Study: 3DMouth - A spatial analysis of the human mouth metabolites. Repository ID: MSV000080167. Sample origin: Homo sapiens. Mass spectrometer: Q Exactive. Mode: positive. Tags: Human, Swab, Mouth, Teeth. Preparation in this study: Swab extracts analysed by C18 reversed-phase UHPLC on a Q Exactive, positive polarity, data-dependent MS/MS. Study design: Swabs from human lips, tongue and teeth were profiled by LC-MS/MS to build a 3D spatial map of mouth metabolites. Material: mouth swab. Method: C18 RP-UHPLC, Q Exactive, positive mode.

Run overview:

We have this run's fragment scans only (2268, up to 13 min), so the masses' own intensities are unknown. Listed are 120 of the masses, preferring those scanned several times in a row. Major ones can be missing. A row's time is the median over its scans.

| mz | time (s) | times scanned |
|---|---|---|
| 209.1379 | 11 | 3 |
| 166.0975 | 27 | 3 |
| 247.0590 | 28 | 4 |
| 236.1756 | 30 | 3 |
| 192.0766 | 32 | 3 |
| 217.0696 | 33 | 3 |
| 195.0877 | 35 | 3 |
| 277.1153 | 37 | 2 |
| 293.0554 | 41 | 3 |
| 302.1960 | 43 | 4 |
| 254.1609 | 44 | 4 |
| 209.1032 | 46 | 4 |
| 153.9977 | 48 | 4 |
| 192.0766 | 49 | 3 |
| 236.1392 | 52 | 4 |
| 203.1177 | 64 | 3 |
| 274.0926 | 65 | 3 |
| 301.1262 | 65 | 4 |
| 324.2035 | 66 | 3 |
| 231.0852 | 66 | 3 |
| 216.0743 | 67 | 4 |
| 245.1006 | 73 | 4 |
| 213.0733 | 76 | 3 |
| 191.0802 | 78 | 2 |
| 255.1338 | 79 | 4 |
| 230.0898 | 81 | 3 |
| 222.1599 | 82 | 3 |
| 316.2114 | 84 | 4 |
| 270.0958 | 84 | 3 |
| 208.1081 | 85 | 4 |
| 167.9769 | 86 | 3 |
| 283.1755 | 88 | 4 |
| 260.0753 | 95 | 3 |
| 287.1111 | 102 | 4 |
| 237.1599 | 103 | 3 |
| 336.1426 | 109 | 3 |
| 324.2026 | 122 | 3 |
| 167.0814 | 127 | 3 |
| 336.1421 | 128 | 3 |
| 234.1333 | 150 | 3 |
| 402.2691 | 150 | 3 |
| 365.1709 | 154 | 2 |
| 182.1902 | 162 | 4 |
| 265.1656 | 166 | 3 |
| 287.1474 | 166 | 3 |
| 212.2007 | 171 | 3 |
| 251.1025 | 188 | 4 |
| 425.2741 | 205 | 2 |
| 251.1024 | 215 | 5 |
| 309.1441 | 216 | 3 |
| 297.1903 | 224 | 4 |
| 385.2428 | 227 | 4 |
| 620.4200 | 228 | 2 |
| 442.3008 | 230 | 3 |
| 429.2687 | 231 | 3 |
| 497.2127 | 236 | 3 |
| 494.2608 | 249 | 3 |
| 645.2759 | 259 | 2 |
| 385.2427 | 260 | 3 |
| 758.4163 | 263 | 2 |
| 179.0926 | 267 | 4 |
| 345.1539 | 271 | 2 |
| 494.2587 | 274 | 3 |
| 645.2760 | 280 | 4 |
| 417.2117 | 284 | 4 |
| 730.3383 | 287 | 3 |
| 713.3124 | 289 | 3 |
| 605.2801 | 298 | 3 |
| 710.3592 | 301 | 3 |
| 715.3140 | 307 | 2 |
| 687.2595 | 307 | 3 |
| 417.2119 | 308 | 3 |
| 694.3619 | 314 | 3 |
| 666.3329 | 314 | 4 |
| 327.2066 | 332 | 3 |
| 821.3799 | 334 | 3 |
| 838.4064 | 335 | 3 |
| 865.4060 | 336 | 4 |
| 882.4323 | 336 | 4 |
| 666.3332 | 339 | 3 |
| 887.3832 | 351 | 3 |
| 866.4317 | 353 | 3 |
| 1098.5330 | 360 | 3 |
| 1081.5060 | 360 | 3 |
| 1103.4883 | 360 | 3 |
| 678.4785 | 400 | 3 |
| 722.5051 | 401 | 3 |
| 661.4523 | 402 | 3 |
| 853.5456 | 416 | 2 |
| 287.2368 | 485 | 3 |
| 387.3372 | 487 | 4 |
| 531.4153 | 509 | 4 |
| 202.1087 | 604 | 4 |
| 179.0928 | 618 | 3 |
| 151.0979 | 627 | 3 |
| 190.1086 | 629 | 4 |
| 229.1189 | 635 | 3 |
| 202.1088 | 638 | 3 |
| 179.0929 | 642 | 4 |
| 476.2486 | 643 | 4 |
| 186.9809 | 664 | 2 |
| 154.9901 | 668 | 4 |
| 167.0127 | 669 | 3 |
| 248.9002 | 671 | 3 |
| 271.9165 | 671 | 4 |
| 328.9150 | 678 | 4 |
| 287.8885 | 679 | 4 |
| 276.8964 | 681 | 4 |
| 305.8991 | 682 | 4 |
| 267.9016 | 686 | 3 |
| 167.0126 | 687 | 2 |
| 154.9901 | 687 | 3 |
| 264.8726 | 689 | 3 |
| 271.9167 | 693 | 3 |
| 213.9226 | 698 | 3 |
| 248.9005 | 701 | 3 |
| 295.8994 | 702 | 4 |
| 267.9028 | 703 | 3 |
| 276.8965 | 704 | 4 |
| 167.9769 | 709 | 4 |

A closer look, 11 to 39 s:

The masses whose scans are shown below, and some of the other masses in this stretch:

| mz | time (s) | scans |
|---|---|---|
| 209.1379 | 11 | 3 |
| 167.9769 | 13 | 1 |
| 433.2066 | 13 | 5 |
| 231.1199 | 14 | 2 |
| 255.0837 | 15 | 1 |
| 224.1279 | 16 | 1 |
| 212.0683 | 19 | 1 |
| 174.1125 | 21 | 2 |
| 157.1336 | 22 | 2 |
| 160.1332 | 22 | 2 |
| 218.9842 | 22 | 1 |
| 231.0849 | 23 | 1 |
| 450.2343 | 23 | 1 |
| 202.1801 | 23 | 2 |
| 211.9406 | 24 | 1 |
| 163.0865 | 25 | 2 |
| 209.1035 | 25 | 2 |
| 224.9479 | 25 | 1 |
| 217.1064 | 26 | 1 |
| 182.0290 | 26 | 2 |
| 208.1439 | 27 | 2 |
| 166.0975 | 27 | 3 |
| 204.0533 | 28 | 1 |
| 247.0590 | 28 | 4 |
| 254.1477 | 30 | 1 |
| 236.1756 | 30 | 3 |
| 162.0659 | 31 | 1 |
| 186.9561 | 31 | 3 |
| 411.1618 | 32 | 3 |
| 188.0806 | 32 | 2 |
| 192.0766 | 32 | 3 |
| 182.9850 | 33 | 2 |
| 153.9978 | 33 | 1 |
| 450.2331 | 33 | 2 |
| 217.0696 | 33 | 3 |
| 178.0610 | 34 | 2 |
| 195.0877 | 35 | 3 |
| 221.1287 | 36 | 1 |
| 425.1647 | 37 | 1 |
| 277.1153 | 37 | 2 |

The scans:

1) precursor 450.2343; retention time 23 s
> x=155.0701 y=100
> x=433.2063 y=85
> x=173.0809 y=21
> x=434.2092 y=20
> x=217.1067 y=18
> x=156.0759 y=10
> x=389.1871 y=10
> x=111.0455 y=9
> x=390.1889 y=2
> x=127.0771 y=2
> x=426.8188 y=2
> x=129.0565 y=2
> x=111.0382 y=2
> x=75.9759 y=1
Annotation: [M+NH4]+ of C20H32O10, probably 1,4,7,14,17,20-hexaoxacyclohexacosane-8,13,21,26-tetrone, O=C1CCCCC(=O)OCCOCCOC(=O)CCCCC(=O)OCCOCCO1. Class: Carboxylic acids and derivatives.
Peak assignments: m/z 433.2063 C20H33O10+ loss of NH3; m/z 217.1067 C10H17O5+; m/z 173.0809 C8H13O4+; m/z 111.0455 C6H7O2+
Ranked candidates for C20H32O10 [M+NH4]+: 1,4,7,14,17,20-hexaoxacyclohexacosane-8,13,21,26-tetrone, O=C1CCCCC(=O)OCCOCCOC(=O)CCCCC(=O)OCCOCCO1, p=0.73; other, p=0.27

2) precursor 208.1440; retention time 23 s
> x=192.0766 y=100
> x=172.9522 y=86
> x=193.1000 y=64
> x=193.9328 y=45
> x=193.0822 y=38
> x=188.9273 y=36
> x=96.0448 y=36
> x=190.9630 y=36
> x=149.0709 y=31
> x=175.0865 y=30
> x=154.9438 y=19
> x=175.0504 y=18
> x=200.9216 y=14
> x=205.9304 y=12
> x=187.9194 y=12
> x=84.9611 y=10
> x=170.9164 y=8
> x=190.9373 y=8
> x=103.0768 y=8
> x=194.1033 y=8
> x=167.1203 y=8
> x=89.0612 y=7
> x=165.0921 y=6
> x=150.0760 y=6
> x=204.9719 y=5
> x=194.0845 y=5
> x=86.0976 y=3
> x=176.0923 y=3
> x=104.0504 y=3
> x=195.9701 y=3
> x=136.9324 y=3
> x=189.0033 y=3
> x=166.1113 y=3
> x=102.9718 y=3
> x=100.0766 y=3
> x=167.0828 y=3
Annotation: Precursor loses C3H9N to 149.0709. Formula: undetermined. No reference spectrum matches.

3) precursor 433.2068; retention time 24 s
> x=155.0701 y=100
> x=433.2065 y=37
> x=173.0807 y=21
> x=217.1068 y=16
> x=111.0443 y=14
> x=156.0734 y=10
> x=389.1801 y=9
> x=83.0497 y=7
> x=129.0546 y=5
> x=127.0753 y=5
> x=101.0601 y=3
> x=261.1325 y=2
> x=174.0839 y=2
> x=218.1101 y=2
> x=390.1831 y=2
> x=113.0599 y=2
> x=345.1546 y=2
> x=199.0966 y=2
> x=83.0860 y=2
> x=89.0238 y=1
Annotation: [M+H]+ of C20H32O10; best candidate, uncertain: 1,4,7,14,17,20-hexaoxacyclohexacosane-8,13,21,26-tetrone, O=C1CCCCC(=O)OCCOCCOC(=O)CCCCC(=O)OCCOCCO1. Class: Carboxylic acids and derivatives.
Peak assignments: m/z 433.2065 C20H33O10+ (precursor); m/z 389.1801 C18H29O9+ loss of C2H4O; m/z 217.1068 C10H17O5+; m/z 173.0807 C8H13O4+; m/z 129.0546 C6H9O3+; m/z 127.0753 C7H11O2+; m/z 111.0443 C6H7O2+; m/z 83.0497 C5H7O+
Ranked candidates for C20H32O10 [M+H]+: 1,4,7,14,17,20-hexaoxacyclohexacosane-8,13,21,26-tetrone, O=C1CCCCC(=O)OCCOCCOC(=O)CCCCC(=O)OCCOCCO1, p=0.67; other, p=0.33

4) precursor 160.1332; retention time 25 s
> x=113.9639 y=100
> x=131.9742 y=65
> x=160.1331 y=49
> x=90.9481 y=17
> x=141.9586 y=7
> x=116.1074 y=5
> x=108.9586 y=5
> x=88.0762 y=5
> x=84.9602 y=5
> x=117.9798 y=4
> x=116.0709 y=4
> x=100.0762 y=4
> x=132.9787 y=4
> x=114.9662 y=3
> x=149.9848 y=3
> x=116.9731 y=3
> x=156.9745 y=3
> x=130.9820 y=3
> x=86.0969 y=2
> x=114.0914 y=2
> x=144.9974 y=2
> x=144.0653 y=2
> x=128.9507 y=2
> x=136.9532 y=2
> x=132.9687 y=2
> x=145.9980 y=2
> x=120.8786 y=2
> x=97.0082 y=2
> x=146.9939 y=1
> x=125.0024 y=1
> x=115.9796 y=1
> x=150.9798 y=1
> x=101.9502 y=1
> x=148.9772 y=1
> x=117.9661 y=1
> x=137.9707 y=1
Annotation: Tentative composition C8H18NO2+. A better scan would help confirm this. Much of the strong signal is not assigned to this ion.

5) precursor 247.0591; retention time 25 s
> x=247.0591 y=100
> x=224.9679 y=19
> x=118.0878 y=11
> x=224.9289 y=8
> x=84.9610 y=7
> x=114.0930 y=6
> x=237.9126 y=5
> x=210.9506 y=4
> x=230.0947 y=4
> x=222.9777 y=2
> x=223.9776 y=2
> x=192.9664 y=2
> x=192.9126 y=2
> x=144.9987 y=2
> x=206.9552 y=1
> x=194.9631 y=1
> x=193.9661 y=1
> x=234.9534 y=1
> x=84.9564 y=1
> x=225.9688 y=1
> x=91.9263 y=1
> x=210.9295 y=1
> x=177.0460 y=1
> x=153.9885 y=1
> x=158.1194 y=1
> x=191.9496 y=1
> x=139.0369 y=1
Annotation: Tentative composition C9H12KN4O2+. Another ion of the same compound would help confirm this.

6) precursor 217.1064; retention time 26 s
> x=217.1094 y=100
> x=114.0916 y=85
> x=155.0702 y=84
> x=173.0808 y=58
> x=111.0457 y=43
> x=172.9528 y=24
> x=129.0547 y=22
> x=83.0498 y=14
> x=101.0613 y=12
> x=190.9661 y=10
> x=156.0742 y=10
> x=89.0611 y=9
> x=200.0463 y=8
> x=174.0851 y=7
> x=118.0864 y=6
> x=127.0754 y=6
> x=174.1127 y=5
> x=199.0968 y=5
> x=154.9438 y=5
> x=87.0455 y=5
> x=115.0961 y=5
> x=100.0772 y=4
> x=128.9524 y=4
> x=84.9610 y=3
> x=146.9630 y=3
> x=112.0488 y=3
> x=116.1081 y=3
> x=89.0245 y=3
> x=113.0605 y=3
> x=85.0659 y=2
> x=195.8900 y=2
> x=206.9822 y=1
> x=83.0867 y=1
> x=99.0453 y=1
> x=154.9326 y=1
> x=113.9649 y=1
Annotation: Tentative composition C10H17O5+. Class: Carboxylic acids and derivatives.
Peak assignments: m/z 217.1094 C10H17O5+ (precursor); m/z 199.0968 C10H15O4+ loss of H2O; m/z 173.0808 C8H13O4+ loss of C2H4O; m/z 129.0547 C6H9O3+ loss of C4H8O2; m/z 127.0754 C7H11O2+ loss of C3H6O3; m/z 111.0457 C6H7O2+ loss of C4H10O3; m/z 101.0613 C5H9O2+ loss of C5H8O3; m/z 89.0611 C4H9O2+ loss of C6H8O3; m/z 87.0455 C4H7O2+ loss of C6H10O3; m/z 83.0498 C5H7O+ loss of C5H10O4

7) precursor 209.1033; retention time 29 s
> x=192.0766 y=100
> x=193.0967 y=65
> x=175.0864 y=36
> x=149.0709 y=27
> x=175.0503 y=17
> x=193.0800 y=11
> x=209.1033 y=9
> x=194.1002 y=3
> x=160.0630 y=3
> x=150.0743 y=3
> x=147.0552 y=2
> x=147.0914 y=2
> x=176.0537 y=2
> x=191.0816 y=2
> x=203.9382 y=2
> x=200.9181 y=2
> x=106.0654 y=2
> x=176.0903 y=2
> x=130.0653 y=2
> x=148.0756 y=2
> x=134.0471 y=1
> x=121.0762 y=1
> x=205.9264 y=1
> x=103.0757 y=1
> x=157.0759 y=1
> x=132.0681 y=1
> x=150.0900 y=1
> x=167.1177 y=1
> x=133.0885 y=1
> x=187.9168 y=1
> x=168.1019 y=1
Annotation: Likely formula C9H12N4O2 ([M+H]+, ion C9H13N4O2+). Much of the strong signal is not assigned to this ion.

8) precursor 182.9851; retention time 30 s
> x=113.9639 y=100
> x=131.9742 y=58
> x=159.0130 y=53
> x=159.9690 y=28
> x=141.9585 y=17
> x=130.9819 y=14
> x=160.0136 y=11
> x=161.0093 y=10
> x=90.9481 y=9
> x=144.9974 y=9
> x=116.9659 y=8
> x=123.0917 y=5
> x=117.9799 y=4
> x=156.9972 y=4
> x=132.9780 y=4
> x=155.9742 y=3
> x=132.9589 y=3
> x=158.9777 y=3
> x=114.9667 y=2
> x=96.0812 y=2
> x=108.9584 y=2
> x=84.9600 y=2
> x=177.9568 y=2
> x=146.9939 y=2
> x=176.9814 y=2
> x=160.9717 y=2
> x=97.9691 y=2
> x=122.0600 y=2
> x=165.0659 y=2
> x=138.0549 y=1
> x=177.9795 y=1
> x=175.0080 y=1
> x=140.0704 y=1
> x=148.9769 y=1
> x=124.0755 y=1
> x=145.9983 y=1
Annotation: Likely inorganic or metal-containing ion.

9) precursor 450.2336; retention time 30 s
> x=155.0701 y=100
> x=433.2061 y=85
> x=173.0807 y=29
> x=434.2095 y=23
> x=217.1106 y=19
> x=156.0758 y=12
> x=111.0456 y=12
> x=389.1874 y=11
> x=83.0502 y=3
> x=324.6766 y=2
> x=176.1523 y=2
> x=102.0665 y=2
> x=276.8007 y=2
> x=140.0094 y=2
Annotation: [M+NH4]+ of C20H32O10, probably 1,4,7,14,17,20-hexaoxacyclohexacosane-8,13,21,26-tetrone, O=C1CCCCC(=O)OCCOCCOC(=O)CCCCC(=O)OCCOCCO1. Class: Carboxylic acids and derivatives.
Peak assignments: m/z 433.2061 C20H33O10+ loss of NH3; m/z 173.0807 C8H13O4+; m/z 111.0456 C6H7O2+
Ranked candidates for C20H32O10 [M+NH4]+: 1,4,7,14,17,20-hexaoxacyclohexacosane-8,13,21,26-tetrone, O=C1CCCCC(=O)OCCOCCOC(=O)CCCCC(=O)OCCOCCO1, p=0.73; other, p=0.27

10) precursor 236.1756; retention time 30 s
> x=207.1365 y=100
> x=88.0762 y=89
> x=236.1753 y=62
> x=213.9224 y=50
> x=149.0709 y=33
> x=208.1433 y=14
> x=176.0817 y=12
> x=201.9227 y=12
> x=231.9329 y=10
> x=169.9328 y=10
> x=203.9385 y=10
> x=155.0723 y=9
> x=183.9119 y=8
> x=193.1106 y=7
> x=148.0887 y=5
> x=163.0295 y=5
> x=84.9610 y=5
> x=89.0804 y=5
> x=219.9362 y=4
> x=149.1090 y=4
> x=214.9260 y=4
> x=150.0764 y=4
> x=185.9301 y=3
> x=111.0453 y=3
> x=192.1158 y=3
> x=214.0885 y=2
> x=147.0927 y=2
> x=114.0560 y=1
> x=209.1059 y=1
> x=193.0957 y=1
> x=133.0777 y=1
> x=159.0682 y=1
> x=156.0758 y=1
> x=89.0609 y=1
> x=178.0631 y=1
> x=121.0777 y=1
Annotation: Precursor loses C2H4 to 208.1433. Fragments with one fitting formula: 88.0762 C4H10NO+. Formula: undetermined. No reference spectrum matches.

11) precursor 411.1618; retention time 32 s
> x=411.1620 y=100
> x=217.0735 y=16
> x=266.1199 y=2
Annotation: Tentative composition C18H28NaO9+. Another ion of the same compound would help confirm this.

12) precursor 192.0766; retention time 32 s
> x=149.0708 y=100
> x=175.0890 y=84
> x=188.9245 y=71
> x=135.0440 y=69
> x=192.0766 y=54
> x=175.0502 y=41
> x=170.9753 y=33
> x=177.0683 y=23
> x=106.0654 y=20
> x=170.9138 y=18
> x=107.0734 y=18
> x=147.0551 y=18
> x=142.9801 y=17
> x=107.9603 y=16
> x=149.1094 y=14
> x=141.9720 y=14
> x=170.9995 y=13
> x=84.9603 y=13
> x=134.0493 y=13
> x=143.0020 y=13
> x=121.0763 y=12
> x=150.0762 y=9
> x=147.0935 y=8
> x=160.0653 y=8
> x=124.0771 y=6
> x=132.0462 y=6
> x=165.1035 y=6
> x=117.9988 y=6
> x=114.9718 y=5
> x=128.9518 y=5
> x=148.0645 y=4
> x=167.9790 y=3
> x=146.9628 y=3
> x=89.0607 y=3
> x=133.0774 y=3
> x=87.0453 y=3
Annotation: Likely formula C9H9N3O2 ([M+H]+, ion C9H10N3O2+).

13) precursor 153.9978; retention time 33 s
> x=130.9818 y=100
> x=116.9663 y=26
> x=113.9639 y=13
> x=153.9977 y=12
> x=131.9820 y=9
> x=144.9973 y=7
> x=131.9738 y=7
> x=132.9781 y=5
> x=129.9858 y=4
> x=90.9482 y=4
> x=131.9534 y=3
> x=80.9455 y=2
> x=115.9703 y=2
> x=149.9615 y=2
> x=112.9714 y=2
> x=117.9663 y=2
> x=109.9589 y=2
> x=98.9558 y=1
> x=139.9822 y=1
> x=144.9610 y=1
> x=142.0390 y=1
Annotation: Likely inorganic or metal-containing ion.

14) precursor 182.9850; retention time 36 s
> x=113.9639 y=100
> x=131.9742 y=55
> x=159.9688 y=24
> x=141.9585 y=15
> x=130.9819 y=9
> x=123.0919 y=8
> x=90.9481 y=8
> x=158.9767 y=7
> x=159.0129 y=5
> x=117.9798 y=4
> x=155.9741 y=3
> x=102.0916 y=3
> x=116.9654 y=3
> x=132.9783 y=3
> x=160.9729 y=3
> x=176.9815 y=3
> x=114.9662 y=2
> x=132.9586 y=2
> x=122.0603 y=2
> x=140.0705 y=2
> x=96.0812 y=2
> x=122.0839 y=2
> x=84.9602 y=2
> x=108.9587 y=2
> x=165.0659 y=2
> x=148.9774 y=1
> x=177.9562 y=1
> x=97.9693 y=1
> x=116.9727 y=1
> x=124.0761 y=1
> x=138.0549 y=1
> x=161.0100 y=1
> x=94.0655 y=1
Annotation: Likely inorganic or metal-containing ion.

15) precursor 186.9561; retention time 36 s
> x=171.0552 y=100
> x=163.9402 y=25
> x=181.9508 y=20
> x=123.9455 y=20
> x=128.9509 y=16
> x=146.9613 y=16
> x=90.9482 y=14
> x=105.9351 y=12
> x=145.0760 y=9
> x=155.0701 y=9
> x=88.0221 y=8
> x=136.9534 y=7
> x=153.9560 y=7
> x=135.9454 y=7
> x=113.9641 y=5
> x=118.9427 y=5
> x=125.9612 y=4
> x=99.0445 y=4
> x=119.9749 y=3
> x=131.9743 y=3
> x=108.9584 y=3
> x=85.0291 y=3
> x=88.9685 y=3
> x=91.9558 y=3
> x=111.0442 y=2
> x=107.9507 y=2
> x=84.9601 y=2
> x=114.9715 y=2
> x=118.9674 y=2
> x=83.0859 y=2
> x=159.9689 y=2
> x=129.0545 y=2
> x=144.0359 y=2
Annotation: Likely inorganic or metal-containing ion.

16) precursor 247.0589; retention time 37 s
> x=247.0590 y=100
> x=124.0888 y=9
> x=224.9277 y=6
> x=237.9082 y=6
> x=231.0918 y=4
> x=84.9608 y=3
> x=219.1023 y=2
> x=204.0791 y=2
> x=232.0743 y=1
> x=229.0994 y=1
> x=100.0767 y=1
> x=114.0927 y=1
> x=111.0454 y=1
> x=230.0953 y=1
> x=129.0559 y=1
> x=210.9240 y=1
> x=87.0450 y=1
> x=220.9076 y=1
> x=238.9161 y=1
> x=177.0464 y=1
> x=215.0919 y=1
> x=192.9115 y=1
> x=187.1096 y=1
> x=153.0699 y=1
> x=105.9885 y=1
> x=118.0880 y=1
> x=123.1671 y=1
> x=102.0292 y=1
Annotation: Appears at about the same time as scan 7, and together they fit one molecule, C9H12N4O2, as [M+H]+ there and [M+K]+ here. Going by this scan only: Fragments with one fitting formula: 118.0880 C5H12NO2+, 114.0927 C6H12NO+, 111.0454 C6H7O2+, 87.0450 C4H7O2+. Formula: undetermined. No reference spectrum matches.

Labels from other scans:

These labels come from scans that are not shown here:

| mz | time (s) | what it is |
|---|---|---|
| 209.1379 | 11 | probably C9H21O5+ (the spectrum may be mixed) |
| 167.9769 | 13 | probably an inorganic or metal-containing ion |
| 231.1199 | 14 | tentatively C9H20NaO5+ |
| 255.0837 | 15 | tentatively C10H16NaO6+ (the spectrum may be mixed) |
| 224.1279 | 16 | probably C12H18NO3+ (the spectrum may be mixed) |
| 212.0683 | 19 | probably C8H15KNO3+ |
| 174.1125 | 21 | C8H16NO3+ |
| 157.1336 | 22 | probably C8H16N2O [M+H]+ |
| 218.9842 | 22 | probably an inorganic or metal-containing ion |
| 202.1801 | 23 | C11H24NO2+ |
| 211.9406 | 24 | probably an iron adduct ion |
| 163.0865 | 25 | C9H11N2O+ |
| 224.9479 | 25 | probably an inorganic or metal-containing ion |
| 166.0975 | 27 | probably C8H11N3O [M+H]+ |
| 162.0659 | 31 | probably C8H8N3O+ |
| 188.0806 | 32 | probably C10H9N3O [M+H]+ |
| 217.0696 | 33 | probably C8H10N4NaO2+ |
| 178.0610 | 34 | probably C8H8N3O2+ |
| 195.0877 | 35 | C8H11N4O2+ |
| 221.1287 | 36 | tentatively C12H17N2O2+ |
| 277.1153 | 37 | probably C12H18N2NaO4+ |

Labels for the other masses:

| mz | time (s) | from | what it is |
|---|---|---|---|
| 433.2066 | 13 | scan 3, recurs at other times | tentatively 1,4,7,14,17,20-hexaoxacyclohexacosane-8,13,21,26-tetrone, C20H32O10 [M+H]+, usually a lab contaminant (perhaps background, or a peak's tail) |
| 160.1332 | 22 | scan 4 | tentatively C8H18NO2+ (the spectrum may be mixed) |
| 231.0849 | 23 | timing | probably [M+Na]+ of the molecule that gives 209.1035 (C9H12N4O2) |
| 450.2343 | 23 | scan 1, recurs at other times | likely 1,4,7,14,17,20-hexaoxacyclohexacosane-8,13,21,26-tetrone, C20H32O10 [M+NH4]+, usually a lab contaminant (perhaps background, or a peak's tail) |
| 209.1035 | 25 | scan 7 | probably C9H12N4O2 [M+H]+ (the spectrum may be mixed) |
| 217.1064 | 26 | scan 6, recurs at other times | tentatively C10H17O5+ (perhaps background, or a peak's tail) |
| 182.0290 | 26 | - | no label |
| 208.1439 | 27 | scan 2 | no label |
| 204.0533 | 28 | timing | probably [M+K]+ of the molecule that gives 166.0975 (C8H11N3O) |
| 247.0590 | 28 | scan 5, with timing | probably [M+K]+ of the molecule that gives 209.1035 (C9H12N4O2) |
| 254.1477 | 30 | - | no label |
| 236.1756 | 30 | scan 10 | no label |
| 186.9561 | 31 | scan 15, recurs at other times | probably an inorganic or metal-containing ion (perhaps background, or a peak's tail) |
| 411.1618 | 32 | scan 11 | tentatively C18H28NaO9+ |
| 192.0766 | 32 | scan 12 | probably C9H9N3O2 [M+H]+ |
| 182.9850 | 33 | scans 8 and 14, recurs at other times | probably an inorganic or metal-containing ion (perhaps background, or a peak's tail) |
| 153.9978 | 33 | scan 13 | probably an inorganic or metal-containing ion |
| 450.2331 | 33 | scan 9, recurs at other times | likely 1,4,7,14,17,20-hexaoxacyclohexacosane-8,13,21,26-tetrone, C20H32O10 [M+NH4]+, usually a lab contaminant (perhaps background, or a peak's tail) |
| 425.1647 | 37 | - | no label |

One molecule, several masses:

- At 25 s, 3 masses probably come from one molecule, C9H12N4O2: 209.1035 [M+H]+, 231.0849 [M+Na]+ and 247.0590 [M+K]+.
- At 27 s, 2 masses probably come from one molecule, C8H11N3O: 166.0975 [M+H]+ and 204.0533 [M+K]+.